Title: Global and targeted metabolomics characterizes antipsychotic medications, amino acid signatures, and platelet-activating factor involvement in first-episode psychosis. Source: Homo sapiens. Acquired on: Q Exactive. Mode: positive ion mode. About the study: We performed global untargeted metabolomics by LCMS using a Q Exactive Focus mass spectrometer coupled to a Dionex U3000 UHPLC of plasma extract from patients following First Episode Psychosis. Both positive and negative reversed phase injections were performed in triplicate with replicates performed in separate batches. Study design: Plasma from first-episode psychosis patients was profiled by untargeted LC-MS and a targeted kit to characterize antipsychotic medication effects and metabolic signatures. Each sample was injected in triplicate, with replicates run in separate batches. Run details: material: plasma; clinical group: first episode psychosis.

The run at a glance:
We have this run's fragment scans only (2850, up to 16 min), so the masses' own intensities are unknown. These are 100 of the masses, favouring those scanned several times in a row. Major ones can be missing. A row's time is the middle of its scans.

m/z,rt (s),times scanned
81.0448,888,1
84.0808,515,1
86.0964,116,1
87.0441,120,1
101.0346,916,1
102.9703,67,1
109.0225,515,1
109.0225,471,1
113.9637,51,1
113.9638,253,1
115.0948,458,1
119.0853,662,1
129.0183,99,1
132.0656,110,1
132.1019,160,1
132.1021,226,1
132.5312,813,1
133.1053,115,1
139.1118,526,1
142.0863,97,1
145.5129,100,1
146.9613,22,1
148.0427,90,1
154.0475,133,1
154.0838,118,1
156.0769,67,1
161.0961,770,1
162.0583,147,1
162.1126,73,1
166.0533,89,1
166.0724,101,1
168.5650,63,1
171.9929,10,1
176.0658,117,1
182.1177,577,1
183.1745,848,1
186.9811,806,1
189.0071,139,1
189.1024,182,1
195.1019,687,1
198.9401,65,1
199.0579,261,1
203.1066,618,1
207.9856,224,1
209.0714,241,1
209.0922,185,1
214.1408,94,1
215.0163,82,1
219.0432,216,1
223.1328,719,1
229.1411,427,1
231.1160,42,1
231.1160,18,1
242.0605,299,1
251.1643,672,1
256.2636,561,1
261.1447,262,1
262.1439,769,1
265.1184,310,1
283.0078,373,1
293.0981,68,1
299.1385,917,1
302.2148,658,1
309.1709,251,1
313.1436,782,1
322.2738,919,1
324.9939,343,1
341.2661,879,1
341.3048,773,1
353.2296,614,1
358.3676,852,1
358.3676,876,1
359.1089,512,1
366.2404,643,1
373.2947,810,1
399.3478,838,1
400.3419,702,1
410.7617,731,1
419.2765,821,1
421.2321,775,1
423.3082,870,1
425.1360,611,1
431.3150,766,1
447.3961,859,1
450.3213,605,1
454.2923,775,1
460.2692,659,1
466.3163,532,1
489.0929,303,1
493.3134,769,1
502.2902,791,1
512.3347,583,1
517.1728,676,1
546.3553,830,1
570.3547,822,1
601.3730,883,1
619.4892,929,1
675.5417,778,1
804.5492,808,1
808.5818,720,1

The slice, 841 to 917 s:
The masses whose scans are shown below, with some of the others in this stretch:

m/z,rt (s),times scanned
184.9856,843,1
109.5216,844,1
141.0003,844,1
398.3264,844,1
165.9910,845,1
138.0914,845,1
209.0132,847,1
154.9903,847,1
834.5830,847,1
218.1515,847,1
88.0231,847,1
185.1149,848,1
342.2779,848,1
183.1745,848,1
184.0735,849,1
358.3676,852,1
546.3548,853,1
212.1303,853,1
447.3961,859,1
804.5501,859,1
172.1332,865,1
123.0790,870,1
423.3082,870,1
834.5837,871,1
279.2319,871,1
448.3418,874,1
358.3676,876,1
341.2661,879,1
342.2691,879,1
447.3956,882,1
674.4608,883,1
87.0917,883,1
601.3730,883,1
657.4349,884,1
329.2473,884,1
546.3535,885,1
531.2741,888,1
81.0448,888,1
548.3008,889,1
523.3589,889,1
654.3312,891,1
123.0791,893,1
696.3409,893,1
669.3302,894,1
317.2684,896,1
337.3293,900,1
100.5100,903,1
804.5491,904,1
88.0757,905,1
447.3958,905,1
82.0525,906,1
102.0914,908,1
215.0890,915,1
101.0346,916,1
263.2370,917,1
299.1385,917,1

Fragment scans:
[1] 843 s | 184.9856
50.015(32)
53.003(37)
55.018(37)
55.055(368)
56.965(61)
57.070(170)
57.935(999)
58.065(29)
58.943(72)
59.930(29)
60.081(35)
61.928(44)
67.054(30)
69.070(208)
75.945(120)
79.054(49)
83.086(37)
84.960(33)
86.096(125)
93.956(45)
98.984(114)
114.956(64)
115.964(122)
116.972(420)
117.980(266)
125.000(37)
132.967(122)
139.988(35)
Reads as inorganic or metal-containing ion.

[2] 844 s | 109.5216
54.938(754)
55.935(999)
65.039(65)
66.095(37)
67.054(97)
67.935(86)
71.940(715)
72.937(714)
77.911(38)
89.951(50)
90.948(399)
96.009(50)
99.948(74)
Reads as inorganic or metal-containing ion.

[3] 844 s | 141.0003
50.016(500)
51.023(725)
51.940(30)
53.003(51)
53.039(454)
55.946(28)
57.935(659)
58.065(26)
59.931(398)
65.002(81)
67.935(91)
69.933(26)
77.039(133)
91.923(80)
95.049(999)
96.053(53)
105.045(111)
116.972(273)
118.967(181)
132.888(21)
Assigned ions: 77.039 C6H5+, 53.039 C4H5+, 51.023 C4H3+. Composition C6H5O2S+; not identified further. Much of the strong signal is not assigned to this ion.

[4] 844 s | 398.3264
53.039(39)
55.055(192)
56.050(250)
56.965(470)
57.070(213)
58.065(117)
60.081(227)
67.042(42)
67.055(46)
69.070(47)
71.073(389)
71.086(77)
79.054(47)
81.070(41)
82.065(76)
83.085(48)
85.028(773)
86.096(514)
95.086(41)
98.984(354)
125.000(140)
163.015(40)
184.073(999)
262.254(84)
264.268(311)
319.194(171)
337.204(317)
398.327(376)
Fragments with one fitting formula: 86.096 C5H12N+, 85.028 C4H5O2+, 60.081 C3H10N+, 57.070 C4H9+, 56.050 C3H6N+. Possible markers: 85.028 (the acylcarnitine marker).

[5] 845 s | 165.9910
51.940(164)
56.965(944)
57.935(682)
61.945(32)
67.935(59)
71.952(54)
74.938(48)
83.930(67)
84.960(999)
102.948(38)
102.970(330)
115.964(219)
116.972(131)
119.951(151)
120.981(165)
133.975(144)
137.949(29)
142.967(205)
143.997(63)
Reads as inorganic or metal-containing ion.

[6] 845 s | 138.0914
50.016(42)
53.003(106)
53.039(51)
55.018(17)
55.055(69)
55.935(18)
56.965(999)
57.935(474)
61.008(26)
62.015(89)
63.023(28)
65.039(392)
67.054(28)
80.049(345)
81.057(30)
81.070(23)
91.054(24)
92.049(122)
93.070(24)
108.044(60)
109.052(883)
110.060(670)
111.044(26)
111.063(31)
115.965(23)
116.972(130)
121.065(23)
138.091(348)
Peaks explained: 110.060 C6H8NO+, 92.049 C6H6N+, 80.049 C5H6N+, 65.039 C5H5+. Composition C8H12NO+; not identified further.

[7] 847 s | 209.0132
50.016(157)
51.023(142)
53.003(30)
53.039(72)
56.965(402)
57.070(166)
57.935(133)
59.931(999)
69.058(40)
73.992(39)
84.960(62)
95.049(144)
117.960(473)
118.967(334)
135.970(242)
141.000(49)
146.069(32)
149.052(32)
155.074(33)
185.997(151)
Reads as inorganic or metal-containing ion.

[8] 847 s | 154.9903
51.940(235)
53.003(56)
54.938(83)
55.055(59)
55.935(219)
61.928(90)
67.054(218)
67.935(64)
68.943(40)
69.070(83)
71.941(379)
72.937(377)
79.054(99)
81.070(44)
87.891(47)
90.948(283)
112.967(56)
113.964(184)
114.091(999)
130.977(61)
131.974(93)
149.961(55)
Reads as inorganic or metal-containing ion.

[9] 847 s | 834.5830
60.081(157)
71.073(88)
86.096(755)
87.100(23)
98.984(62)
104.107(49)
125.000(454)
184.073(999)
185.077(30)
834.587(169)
Assigned product ions: 184.073 C5H15NO4P+, 86.096 C5H12N+. A weak lead: PC 36:2;O3, C44H84NO11P, [M+H]+.

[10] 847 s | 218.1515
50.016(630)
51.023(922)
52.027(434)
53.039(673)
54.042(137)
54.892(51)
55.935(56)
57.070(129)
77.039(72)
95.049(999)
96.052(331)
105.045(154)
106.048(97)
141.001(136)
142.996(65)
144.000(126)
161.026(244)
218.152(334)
Ion C12H21NNaO+, likely [M+Na]+ of C12H21NO; structure open. Another ion of the same compound would help confirm this.

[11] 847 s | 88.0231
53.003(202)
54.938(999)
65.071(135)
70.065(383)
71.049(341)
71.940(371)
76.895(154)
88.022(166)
Unassigned.

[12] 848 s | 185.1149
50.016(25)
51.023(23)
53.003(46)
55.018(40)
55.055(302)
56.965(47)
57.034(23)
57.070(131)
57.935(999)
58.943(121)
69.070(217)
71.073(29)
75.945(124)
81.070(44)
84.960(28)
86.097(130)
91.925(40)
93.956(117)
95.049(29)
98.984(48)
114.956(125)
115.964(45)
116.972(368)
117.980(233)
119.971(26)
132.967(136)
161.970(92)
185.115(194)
Fragments with one fitting formula: 57.070 C4H9+.

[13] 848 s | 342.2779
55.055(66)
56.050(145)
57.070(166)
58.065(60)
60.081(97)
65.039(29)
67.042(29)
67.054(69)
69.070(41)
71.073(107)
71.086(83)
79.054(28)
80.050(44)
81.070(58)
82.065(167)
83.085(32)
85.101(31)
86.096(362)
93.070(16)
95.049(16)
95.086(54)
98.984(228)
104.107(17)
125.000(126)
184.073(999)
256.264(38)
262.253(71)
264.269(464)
Fragments with one fitting formula: 86.096 C5H12N+, 82.065 C5H8N+, 60.081 C3H10N+, 57.070 C4H9+, 56.050 C3H6N+.

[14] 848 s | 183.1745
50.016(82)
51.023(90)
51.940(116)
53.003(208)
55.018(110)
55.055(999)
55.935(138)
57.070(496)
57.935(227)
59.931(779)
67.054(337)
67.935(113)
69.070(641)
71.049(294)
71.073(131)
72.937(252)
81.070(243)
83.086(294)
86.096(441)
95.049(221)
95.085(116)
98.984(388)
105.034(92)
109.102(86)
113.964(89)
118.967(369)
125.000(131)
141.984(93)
Fragments with one fitting formula: 83.086 C6H11+, 69.070 C5H9+, 67.054 C5H7+, 57.070 C4H9+, 55.055 C4H7+.

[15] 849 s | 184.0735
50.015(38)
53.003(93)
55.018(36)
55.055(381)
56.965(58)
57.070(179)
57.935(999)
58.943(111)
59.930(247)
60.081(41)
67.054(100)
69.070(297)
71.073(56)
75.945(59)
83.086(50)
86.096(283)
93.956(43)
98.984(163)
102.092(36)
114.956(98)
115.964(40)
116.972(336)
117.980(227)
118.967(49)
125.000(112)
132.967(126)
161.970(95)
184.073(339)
Composition C5H15NO4P+; not identified further. A better scan would help confirm this.

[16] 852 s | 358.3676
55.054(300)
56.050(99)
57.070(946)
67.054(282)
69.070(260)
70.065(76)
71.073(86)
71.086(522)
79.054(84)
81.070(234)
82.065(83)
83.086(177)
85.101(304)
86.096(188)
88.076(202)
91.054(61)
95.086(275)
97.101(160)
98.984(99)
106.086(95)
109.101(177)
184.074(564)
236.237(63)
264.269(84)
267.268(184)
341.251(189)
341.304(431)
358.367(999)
Fragments with one fitting formula: 85.101 C6H13+, 71.086 C5H11+, 67.054 C5H7+, 57.070 C4H9+, 55.054 C4H7+.

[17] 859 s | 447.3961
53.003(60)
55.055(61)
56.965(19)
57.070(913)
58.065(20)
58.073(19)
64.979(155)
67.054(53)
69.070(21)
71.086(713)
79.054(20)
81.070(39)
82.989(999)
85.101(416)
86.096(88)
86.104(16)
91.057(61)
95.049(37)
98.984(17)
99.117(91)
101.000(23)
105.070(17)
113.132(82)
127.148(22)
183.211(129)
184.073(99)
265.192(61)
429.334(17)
Fragment formulas: 82.989 H4O3P+, 57.070 C4H9+. Ion C26H56O3P+, likely [M+H]+ of C26H55O3P; structure open.

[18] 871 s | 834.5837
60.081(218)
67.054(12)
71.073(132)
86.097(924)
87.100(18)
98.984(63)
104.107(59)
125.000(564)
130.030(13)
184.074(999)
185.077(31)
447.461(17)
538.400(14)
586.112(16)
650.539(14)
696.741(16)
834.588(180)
Peaks explained: 184.074 C5H15NO4P+, 125.000 C2H6O4P+, 86.097 C5H12N+, 60.081 C3H10N+. A weak lead: PC 36:2;O3, C44H84NO11P, [M+H]+.

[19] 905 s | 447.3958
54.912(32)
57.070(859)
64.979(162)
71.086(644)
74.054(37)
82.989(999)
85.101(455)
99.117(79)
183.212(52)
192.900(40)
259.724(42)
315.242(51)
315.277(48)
Ion C26H56O3P+, likely [M+H]+ of C26H55O3P; structure open.

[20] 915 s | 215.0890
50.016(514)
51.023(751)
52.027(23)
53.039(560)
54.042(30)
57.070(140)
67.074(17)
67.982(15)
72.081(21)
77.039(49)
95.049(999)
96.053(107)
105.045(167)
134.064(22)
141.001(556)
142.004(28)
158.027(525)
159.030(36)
Ranked ion formulas (unconfirmed): C6H11N6O3+ 0.16. Fragments with one fitting formula: 105.045 C6H5N2+, 57.070 C4H9+, 53.039 C4H5+, 51.023 C4H3+.

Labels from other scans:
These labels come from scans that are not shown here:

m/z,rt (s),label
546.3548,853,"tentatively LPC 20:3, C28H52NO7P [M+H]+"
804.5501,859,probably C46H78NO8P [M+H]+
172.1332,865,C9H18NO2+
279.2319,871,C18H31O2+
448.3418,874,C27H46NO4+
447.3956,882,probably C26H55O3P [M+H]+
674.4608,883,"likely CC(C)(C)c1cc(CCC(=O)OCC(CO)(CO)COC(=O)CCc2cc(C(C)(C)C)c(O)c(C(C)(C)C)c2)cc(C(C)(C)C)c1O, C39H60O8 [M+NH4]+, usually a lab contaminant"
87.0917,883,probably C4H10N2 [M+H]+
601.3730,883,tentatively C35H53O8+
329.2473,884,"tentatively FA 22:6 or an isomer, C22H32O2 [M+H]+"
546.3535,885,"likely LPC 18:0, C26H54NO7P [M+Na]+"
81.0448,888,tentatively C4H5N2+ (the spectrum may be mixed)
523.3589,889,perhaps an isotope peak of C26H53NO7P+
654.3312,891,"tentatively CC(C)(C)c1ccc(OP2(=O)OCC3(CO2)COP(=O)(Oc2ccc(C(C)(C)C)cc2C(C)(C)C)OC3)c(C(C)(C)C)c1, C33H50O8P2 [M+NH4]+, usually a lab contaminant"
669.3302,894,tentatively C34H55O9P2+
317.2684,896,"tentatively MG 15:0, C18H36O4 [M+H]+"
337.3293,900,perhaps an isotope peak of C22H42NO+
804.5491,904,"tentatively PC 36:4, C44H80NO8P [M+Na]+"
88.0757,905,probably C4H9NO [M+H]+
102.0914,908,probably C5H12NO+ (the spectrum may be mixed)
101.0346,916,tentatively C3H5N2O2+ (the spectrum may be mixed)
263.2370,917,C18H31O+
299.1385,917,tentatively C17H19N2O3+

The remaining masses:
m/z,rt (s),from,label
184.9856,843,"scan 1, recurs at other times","probably an inorganic or metal-containing ion (perhaps background, or a peak's tail)"
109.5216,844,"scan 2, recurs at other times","probably an inorganic or metal-containing ion (perhaps background, or a peak's tail)"
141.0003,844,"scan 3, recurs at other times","probably C6H5O2S+ (the spectrum may be mixed) (perhaps background, or a peak's tail)"
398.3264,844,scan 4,unassigned
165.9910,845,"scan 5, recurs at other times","probably an inorganic or metal-containing ion (perhaps background, or a peak's tail)"
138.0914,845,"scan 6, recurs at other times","C8H12NO+ (perhaps background, or a peak's tail)"
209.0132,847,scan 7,probably an inorganic or metal-containing ion
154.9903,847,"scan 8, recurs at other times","probably an inorganic or metal-containing ion (perhaps background, or a peak's tail)"
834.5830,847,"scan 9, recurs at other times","tentatively PC 36:2;O3, C44H84NO11P [M+H]+ (perhaps background, or a peak's tail)"
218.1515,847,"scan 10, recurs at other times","probably C12H21NO [M+Na]+ (perhaps background, or a peak's tail)"
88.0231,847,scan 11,unassigned
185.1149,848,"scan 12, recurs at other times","unassigned (perhaps background, or a peak's tail)"
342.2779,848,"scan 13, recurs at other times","unassigned (perhaps background, or a peak's tail)"
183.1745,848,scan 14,unassigned
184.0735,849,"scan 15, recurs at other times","probably C5H15NO4P+ (perhaps background, or a peak's tail)"
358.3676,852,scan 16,unassigned
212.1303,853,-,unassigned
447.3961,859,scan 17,probably C26H55O3P [M+H]+
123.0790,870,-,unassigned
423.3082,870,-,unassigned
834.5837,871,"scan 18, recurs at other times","tentatively PC 36:2;O3, C44H84NO11P [M+H]+ (perhaps background, or a peak's tail)"
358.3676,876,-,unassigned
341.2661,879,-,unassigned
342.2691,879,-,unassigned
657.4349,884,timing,"probably [M+H]+ of the molecule that gives 674.4608 (C39H60O8), usually a lab contaminant"
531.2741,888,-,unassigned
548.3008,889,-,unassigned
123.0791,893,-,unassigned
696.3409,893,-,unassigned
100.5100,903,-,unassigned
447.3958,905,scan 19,probably C26H55O3P [M+H]+
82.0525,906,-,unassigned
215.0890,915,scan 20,unassigned

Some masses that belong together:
- At 883 s, 2 masses probably come from one molecule, likely CC(C)(C)c1cc(CCC(=O)OCC(CO)(CO)COC(=O)CCc2cc(C(C)(C)C)c(O)c(C(C)(C)C)c2)cc(C(C)(C)C)c1O (C39H60O8), usually a lab contaminant: 674.4608 [M+NH4]+ and 657.4349 [M+H]+.